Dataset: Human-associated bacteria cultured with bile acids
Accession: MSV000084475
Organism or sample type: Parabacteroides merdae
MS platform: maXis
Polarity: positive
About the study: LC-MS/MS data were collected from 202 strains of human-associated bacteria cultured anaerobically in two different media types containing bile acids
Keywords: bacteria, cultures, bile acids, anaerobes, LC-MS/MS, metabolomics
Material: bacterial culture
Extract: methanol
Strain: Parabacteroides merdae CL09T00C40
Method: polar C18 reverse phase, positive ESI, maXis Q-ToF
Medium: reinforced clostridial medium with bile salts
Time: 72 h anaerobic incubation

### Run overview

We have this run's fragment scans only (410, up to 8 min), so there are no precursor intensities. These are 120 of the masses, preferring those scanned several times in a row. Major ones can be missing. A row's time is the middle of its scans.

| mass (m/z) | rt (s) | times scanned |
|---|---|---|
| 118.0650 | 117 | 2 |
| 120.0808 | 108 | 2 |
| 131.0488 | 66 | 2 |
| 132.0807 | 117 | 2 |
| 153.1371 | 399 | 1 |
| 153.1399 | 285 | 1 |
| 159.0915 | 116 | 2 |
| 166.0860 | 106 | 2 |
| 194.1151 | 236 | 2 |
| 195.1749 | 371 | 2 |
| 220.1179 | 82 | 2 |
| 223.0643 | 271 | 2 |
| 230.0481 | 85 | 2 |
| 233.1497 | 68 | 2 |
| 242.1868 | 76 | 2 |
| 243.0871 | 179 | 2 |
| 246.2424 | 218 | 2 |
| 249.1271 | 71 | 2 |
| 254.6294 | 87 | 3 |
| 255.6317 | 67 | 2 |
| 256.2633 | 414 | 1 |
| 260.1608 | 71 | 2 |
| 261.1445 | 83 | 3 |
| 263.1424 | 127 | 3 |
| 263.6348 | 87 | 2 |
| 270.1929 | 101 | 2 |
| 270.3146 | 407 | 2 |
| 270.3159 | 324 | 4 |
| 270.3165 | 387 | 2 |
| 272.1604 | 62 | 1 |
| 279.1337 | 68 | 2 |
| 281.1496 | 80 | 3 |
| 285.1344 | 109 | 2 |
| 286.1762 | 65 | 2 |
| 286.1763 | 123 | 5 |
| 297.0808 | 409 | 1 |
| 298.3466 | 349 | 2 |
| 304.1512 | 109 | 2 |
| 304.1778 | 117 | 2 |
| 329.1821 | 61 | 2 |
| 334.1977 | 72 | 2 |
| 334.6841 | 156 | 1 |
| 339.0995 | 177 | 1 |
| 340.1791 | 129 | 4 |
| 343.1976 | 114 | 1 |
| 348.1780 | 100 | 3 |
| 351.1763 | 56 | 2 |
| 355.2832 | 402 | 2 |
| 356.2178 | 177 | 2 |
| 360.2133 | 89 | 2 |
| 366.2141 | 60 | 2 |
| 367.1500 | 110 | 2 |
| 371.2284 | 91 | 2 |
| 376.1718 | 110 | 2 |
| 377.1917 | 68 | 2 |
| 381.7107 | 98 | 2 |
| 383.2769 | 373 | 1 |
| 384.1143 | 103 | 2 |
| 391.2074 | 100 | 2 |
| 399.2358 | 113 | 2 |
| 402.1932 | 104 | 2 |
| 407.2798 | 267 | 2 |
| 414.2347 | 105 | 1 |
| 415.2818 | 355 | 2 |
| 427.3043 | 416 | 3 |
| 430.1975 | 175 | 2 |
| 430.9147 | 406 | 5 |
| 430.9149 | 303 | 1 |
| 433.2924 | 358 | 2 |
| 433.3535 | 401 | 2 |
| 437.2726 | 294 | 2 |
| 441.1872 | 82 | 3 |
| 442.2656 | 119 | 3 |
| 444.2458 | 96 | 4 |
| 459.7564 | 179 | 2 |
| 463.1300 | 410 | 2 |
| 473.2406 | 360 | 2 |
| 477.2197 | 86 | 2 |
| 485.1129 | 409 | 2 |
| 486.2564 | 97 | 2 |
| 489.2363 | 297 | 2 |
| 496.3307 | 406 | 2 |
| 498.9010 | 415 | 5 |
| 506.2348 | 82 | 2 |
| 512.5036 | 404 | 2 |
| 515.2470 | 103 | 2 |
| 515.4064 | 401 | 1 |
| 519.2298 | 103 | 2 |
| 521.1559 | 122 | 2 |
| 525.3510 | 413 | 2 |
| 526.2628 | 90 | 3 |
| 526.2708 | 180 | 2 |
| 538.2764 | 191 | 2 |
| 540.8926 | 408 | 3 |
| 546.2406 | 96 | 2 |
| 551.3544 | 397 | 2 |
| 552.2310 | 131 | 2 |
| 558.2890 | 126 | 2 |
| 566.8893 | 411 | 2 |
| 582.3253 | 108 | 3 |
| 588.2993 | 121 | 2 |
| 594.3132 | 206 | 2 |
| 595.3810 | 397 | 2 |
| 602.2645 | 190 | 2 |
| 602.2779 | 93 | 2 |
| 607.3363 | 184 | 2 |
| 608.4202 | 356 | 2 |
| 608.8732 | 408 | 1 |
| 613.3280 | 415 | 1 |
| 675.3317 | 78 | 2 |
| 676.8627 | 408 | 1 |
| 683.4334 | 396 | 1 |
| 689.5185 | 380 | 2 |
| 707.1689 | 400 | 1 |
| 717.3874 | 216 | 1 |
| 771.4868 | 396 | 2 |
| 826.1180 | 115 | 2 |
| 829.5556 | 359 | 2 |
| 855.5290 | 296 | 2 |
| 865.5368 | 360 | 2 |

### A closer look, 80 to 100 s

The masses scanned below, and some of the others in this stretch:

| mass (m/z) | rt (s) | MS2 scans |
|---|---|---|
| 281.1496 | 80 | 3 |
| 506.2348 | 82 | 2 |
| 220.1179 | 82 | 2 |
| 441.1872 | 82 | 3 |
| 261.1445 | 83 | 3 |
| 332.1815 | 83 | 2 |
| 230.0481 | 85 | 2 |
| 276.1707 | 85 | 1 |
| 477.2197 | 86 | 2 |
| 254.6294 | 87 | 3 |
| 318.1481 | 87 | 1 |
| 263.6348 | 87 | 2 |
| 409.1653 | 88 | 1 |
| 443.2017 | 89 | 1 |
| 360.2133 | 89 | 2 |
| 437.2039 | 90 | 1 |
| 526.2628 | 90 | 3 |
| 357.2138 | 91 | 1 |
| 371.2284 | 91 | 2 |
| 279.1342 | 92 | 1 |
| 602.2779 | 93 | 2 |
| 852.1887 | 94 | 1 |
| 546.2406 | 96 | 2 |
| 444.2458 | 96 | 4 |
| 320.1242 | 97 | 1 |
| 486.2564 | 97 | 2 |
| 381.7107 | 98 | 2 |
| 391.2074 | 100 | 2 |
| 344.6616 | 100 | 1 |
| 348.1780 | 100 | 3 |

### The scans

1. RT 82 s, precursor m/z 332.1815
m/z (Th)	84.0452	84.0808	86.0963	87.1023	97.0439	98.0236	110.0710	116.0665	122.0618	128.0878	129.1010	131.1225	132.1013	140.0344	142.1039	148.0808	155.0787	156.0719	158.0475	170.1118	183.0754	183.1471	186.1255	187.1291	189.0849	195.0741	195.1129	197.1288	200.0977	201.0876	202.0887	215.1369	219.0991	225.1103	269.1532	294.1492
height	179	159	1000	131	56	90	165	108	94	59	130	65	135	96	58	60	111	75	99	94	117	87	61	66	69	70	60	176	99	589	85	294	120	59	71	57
Best ion formula, uncertain: C14H26N3O6+. Confidence 0.53.
Structure candidates for C14H25N3O6 [M+H]+, most likely first: Ile-Glu-Ala, CCC(C)C(N)C(=O)NC(CCC(=O)O)C(=O)NC(C)C(=O)O (10%); Ala-Glu-Ile, CCC(C)C(NC(=O)C(CCC(=O)O)NC(=O)C(C)N)C(=O)O (3%); not listed (87%)
Assigned peaks: 219.0991 C11H13N3O2+•; 201.0876 C8H13N2O4+ loss of C6H13NO2; 197.1288 C10H17N2O2+ loss of C4H9NO4; 195.1129 C10H15N2O2+ loss of C4H11NO4; 183.0754 C8H11N2O3+ loss of C6H15NO3; 140.0344 C6H6NO3+ loss of C8H20N2O3; 132.1013 C6H14NO2+; 110.0710 C5H8N3+; 98.0236 C4H4NO2+; 86.0963 C5H12N+; 84.0808 C5H10N+; 84.0452 C4H6NO+

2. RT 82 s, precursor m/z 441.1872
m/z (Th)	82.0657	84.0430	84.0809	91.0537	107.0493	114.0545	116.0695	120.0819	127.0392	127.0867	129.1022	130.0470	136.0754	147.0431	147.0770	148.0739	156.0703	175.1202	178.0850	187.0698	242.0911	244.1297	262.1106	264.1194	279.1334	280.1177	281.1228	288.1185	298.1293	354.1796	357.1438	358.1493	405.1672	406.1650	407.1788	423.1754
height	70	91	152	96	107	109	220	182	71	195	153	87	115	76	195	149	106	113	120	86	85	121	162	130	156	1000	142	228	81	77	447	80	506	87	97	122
Ion C20H29N2O9+, likely [M+H]+ of C20H28N2O9; structure open. Confidence 0.88.
Structure candidates for C20H28N2O9 [M+H]+, most likely first: O=C(CNC(Cc1ccc(O)cc1)C(=O)N1CCCC1C(=O)O)C(O)C(O)C(O)CO (in silico) (7%); O=C(O)C1CCCN1C(=O)C(Cc1ccc(O)cc1)NCC1(O)OC(CO)C(O)C1O (in silico) (6%); not listed (87%)
Assigned peaks: 423.1754 C20H27N2O8+ loss of H2O; 405.1672 C20H25N2O7+ loss of 2 H2O; 357.1438 C19H21N2O5+; 298.1293 C14H20NO6+ loss of C6H9NO3; 280.1177 C14H18NO5+ loss of C6H11NO4; 279.1334 C14H19N2O4+ loss of C6H10O5; 262.1106 C17H14N2O+•; 147.0770 C5H11N2O3+; 147.0431 C9H7O2+; 136.0754 C8H10NO+; 129.1022 C6H13N2O+; 127.0867 C6H11N2O+; 127.0392 C6H7O3+; 114.0545 C5H8NO2+; 107.0493 C7H7O+; 91.0537 C7H7+; 84.0809 C5H10N+; 82.0657 C5H8N+

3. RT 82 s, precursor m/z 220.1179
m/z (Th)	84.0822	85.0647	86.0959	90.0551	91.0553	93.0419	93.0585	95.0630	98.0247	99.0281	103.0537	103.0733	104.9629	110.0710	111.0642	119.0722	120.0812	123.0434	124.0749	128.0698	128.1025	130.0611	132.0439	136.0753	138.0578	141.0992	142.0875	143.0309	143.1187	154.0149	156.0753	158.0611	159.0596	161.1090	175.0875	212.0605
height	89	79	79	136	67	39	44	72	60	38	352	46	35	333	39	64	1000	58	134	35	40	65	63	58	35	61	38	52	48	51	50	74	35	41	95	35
Best ion formula, uncertain: C9H18NO5+. Confidence 0.66.
Assigned peaks: 136.0753 C8H10NO+; 132.0439 C8H6NO+; 124.0749 C7H10NO+; 123.0434 C7H7O2+; 103.0537 C8H7+; 90.0551 C3H8NO2+ loss of C6H10O3; 86.0959 C5H12N+ loss of C4H6O5; 85.0647 C5H9O+ loss of C4H9NO4

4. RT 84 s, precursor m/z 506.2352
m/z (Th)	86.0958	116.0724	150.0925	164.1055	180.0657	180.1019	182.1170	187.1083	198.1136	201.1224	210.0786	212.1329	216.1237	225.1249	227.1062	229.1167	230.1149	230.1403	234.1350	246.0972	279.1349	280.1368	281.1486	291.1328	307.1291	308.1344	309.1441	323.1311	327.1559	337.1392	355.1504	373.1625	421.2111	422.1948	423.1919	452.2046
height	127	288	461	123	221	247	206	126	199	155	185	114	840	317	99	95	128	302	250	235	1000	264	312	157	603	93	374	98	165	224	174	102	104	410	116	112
Ion C21H36N3O11+, likely [M+H]+ of C21H35N3O11; structure open. Confidence 0.75.
Structure candidates for C21H35N3O11 [M+H]+, most likely first: CC(C)C(NCC(=O)C(O)C(O)C(O)CO)C(=O)NC(CCC(=O)O)C(=O)N1CCCC1C(=O)O (in silico) (13%); not listed (87%)
Assigned peaks: 452.2046 C21H30N3O8+ loss of 3 H2O; 355.1504 C16H23N2O7+ loss of C5H13NO4; 327.1559 C15H23N2O6+ loss of C6H13NO5; 309.1441 C15H21N2O5+ loss of C6H15NO6; 281.1486 C14H21N2O4+; 279.1349 C14H19N2O4+; 246.0972 C10H16NO6+; 234.1350 C13H18N2O2+•; 230.1403 C14H18N2O+•; 227.1062 C15H15O2+; 225.1249 C14H15N3+•; 216.1237 C10H18NO4+; 210.0786 C13H10N2O+•; 201.1224 C9H17N2O3+; 198.1136 C10H16NO3+; 187.1083 C8H15N2O3+; 182.1170 C10H16NO2+; 180.1019 C10H14NO2+; 180.0657 C9H10NO3+; 86.0958 C5H12N+

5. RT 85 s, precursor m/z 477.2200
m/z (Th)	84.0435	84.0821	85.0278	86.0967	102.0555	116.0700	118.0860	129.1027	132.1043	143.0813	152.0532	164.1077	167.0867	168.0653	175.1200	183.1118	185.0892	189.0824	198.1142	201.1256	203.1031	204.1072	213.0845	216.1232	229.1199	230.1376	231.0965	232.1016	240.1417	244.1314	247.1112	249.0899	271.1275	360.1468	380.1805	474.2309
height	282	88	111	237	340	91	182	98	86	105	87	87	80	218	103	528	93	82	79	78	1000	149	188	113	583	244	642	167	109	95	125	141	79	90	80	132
Probably not a sample metabolite as such: magnesium adduct ion, MgC15H39N3O10S+. Confidence 0.54.

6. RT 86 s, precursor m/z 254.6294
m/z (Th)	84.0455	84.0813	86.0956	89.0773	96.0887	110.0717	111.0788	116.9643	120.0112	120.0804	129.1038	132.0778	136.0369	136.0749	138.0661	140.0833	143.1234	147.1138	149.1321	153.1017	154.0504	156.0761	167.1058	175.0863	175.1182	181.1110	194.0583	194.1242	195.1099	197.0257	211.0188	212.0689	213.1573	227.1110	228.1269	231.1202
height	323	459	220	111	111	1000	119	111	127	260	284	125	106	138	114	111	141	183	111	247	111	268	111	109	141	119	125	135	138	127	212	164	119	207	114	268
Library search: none. Formula: undetermined.

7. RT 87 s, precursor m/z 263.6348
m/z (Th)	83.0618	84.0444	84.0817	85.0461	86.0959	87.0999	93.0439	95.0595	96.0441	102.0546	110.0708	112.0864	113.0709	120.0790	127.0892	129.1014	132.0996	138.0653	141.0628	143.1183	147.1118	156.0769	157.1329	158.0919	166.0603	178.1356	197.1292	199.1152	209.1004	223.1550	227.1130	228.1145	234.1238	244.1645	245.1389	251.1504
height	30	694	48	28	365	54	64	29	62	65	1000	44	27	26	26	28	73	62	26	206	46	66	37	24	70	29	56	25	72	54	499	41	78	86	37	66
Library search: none. Formula: undetermined.

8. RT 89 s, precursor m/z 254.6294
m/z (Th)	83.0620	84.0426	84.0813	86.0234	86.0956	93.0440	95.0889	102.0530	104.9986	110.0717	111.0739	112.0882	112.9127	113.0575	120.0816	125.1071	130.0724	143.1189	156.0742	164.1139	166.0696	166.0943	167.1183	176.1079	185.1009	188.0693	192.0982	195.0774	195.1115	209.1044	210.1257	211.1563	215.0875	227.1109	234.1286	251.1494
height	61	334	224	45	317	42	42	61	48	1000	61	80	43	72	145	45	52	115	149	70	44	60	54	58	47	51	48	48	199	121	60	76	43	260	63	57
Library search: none. Formula: undetermined.

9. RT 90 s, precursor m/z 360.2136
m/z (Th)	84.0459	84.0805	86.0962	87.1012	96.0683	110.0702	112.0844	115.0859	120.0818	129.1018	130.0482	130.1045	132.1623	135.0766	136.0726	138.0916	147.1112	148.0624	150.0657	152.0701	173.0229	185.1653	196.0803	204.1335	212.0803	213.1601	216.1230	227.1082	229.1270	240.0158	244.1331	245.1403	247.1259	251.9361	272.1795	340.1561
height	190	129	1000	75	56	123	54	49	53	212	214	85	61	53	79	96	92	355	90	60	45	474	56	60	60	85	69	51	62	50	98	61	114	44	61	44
[M+H]+ of C16H29N3O6; a weak lead is Leu-Val-Glu, CC(C)CC(N)C(=O)NC(C(=O)NC(CCC(=O)O)C(=O)O)C(C)C or something close to it. Confidence 0.52.
Structure candidates for C16H29N3O6 [M+H]+, most likely first: Leu-Val-Glu, CC(C)CC(N)C(=O)NC(C(=O)NC(CCC(=O)O)C(=O)O)C(C)C (28%); Ile-Val-Glu, CCC(C)C(N)C(=O)NC(C(=O)NC(CCC(=O)O)C(=O)O)C(C)C (13%); not listed (59%)
Assigned peaks: 244.1331 C15H18NO2+; 216.1230 C10H18NO4+ loss of C6H12N2O2; 213.1601 C11H21N2O2+ loss of C5H9NO4; 204.1335 C8H18N3O3+ loss of C8H12O3; 185.1653 C10H21N2O+ loss of C6H9NO5; 152.0701 C8H10NO2+; 148.0624 C8H8N2O+•; 138.0916 C8H12NO+; 135.0766 C4H11N2O3+; 129.1018 C6H13N2O+; 115.0859 C5H11N2O+; 86.0962 C5H12N+; 84.0805 C5H10N+

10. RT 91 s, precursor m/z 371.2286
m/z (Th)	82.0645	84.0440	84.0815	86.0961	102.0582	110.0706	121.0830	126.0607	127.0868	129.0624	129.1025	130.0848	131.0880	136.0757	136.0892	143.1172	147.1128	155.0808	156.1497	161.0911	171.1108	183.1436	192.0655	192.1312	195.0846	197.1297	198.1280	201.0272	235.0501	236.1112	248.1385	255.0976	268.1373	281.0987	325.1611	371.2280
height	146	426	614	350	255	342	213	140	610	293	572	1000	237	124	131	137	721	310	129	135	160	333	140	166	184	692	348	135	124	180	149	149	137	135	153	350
Composition C17H31N4O5+; not identified further. A better scan would help confirm this. Confidence 0.93.
Assigned peaks: 371.2280 C17H31N4O5+ (precursor); 255.0976 C11H15N2O5+ loss of C6H16N2; 198.1280 C14H16N+; 192.0655 C10H10NO3+; 161.0911 C6H13N2O3+; 156.1497 C8H18N3+; 155.0808 C7H11N2O2+; 147.1128 C6H15N2O2+; 143.1172 C7H15N2O+; 136.0892 C9H12O+•; 136.0757 C8H10NO+; 129.1025 C6H13N2O+; 127.0868 C6H11N2O+; 110.0706 C5H8N3+; 86.0961 C5H12N+; 84.0815 C5H10N+; 84.0440 C4H6NO+; 82.0645 C5H8N+

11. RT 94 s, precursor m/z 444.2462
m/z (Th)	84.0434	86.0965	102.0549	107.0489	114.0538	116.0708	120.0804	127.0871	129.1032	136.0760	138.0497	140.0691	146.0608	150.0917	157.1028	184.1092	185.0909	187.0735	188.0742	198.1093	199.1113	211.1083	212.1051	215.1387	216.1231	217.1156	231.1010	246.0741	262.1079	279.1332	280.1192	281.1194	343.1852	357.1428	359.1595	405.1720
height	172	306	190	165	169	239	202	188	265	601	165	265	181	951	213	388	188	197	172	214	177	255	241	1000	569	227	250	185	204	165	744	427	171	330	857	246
Ion C19H34N5O7+, likely [M+H]+ of C19H33N5O7; structure open. A better scan would help confirm this. Confidence 0.91.
Structure candidates for C19H33N5O7 [M+H]+, most likely first: CC(C)C(NC(=O)C1CCCN1C(=O)C(NC(=O)C(N)CCC(N)=O)C(C)O)C(=O)O (in silico) (12%); not listed (88%)
Assigned peaks: 343.1852 C16H27N2O6+ loss of C3H7N3O; 280.1192 C14H18NO5+ loss of C5H16N4O2; 279.1332 C14H19N2O4+ loss of C5H15N3O3; 246.0741 C10H14O7+•; 231.1010 C14H15O3+; 215.1387 C10H19N2O3+; 211.1083 C10H15N2O3+; 199.1113 C14H15O+; 198.1093 C5H16N3O5+; 187.0735 C10H9N3O+•; 150.0917 C9H12NO+; 146.0608 C9H8NO+; 140.0691 C5H8N4O+•; 136.0760 C8H10NO+; 127.0871 C6H11N2O+; 116.0708 C5H10NO2+; 107.0489 C7H7O+; 102.0549 C4H8NO2+; 86.0965 C5H12N+

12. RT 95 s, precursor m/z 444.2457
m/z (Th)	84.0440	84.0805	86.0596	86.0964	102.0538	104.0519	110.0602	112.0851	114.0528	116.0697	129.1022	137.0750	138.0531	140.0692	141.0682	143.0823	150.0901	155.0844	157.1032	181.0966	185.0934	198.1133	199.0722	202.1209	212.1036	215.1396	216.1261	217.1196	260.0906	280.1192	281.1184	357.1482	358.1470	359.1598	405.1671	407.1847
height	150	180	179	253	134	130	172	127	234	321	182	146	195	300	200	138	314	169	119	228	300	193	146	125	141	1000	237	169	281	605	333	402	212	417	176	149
Ion C19H34N5O7+, likely [M+H]+ of C19H33N5O7; structure open. A better scan would help confirm this. Confidence 0.91.
Structure candidates for C19H33N5O7 [M+H]+, most likely first: CC(C)C(NC(=O)C1CCCN1C(=O)C(NC(=O)C(N)CCC(N)=O)C(C)O)C(=O)O (in silico) (12%); not listed (88%)
Assigned peaks: 358.1470 C14H22N4O7+•; 280.1192 C14H18NO5+ loss of C5H16N4O2; 217.1196 C9H17N2O4+; 216.1261 C13H16N2O+•; 215.1396 C10H19N2O3+; 212.1036 C9H14N3O3+; 199.0722 C8H11N2O4+; 198.1133 C10H16NO3+; 181.0966 C9H13N2O2+; 150.0901 C7H10N4+•; 143.0823 C6H11N2O2+; 140.0692 C5H8N4O+•; 129.1022 C6H13N2O+; 116.0697 C5H10NO2+; 110.0602 C6H8NO+; 86.0964 C5H12N+; 86.0596 C4H8NO+; 84.0805 C5H10N+; 84.0440 C4H6NO+

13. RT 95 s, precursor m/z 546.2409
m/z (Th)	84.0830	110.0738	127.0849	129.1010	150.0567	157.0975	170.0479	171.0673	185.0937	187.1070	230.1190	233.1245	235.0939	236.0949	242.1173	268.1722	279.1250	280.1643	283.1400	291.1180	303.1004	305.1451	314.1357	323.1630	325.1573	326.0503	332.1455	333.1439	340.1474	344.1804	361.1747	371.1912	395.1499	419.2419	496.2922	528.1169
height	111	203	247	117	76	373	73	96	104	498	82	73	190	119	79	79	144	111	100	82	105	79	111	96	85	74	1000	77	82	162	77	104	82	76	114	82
Best ion formula, uncertain: C22H36N5O11+. Confidence 0.70.
Assigned peaks: 361.1747 C19H25N2O5+ loss of C3H11N3O6; 344.1804 C15H26N3O6+; 340.1474 C10H22N5O8+; 333.1439 C17H21N2O5+; 332.1455 C13H22N3O7+; 326.0503 C13H12NO9+; 314.1357 C13H20N3O6+; 305.1451 C11H21N4O6+; 291.1180 C11H19N2O7+; 280.1643 C14H22N3O3+; 279.1250 C16H15N4O+; 242.1173 C15H16NO2+; 236.0949 C15H12N2O+•; 235.0939 C11H13N3O3+•; 233.1245 C8H17N4O4+; 187.1070 C8H15N2O3+; 185.0937 C11H11N3+•; 171.0673 C9H7N4+; 157.0975 C7H13N2O2+

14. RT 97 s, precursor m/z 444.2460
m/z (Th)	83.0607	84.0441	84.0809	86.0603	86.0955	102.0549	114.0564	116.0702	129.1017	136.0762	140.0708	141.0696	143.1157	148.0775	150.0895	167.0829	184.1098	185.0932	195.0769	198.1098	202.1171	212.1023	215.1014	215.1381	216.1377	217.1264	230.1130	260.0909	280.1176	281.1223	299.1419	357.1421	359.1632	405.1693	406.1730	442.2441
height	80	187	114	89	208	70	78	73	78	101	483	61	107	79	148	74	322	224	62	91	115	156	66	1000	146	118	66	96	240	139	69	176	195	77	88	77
Ion C19H34N5O7+, likely [M+H]+ of C19H33N5O7; structure open. A better scan would help confirm this. Confidence 0.91.
Structure candidates for C19H33N5O7 [M+H]+, most likely first: CC(C)C(NC(=O)C1CCCN1C(=O)C(NC(=O)C(N)CCC(N)=O)C(C)O)C(=O)O (in silico) (12%); not listed (88%)
Assigned peaks: 357.1421 C14H21N4O7+ loss of C5H13N; 280.1176 C14H18NO5+ loss of C5H16N4O2; 230.1130 C9H16N3O4+; 216.1377 C14H18NO+; 215.1381 C10H19N2O3+; 212.1023 C9H14N3O3+; 195.0769 C9H11N2O3+; 141.0696 C11H9+; 140.0708 C7H10NO2+; 136.0762 C8H10NO+; 129.1017 C6H13N2O+; 116.0702 C5H10NO2+; 102.0549 C4H8NO2+; 86.0955 C5H12N+; 86.0603 C4H8NO+; 84.0809 C5H10N+; 84.0441 C4H6NO+; 83.0607 C4H7N2+

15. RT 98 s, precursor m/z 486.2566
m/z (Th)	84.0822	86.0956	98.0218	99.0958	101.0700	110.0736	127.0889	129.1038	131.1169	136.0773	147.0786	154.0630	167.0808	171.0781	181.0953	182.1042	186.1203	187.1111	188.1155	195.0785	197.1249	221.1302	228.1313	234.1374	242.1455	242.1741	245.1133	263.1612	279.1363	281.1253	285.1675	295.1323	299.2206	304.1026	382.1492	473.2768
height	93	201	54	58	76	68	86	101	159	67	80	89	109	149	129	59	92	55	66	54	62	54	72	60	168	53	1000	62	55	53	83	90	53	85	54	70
Best ion formula, uncertain: C21H36N5O8+. A better scan would help confirm this. Confidence 0.68.
Assigned peaks: 382.1492 C18H24NO8+ loss of C3H12N4; 304.1026 C12H18NO8+ loss of C9H18N4; 299.2206 C17H31O4+ loss of C4H5N5O4; 281.1253 C12H17N4O4+; 263.1612 C11H23N2O5+; 245.1133 C10H17N2O5+; 242.1741 C13H24NO3+; 242.1455 C6H20N5O5+; 228.1313 C5H18N5O5+; 197.1249 C5H17N4O4+; 187.1111 C13H15O+; 182.1042 C7H12N5O+; 171.0781 C10H9N3+•; 167.0808 C8H11N2O2+; 86.0956 C5H12N+

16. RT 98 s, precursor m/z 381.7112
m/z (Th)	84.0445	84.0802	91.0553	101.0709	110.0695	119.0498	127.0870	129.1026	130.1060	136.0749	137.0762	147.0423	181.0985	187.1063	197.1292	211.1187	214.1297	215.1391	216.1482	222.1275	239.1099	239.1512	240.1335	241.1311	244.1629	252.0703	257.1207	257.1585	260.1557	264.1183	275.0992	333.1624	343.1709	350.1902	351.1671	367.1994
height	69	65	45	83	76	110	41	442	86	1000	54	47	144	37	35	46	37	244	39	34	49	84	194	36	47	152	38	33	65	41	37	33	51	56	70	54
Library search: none. Formula: undetermined. Low-mass fragments fit 129.1026 C6H13N2O+, 101.0709 C4H9N2O+, 84.0802 C5H10N+, 84.0445 C4H6NO+.

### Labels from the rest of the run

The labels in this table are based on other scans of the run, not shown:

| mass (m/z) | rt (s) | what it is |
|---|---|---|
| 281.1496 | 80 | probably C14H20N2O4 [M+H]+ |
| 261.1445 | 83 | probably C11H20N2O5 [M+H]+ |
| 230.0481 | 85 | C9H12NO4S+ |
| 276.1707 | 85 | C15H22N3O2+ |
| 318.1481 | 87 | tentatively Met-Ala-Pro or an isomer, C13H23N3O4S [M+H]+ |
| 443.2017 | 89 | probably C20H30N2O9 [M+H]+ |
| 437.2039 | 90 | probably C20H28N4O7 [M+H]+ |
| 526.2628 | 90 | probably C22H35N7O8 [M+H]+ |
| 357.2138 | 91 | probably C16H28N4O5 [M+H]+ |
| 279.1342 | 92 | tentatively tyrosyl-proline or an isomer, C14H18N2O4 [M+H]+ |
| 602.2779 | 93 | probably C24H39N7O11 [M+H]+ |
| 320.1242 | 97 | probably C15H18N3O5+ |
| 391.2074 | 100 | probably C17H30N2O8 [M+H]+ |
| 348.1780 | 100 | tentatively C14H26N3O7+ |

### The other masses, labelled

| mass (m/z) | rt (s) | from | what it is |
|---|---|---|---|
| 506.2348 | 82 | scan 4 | probably C21H35N3O11 [M+H]+ |
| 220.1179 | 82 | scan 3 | tentatively C9H18NO5+ |
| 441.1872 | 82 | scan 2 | probably C20H28N2O9 [M+H]+ |
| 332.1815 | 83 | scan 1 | tentatively C14H26N3O6+ |
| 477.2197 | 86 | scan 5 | probably a magnesium adduct ion |
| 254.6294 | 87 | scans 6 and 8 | unlabelled |
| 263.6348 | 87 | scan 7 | unlabelled |
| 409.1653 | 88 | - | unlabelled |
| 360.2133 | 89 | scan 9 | tentatively Leu-Val-Glu or an isomer, C16H29N3O6 [M+H]+ |
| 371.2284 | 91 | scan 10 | probably C17H31N4O5+ |
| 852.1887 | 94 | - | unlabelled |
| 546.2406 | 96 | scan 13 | tentatively C22H36N5O11+ |
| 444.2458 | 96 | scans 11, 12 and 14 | probably C19H33N5O7 [M+H]+ |
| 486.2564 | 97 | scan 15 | tentatively C21H36N5O8+ |
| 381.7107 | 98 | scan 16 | unlabelled |
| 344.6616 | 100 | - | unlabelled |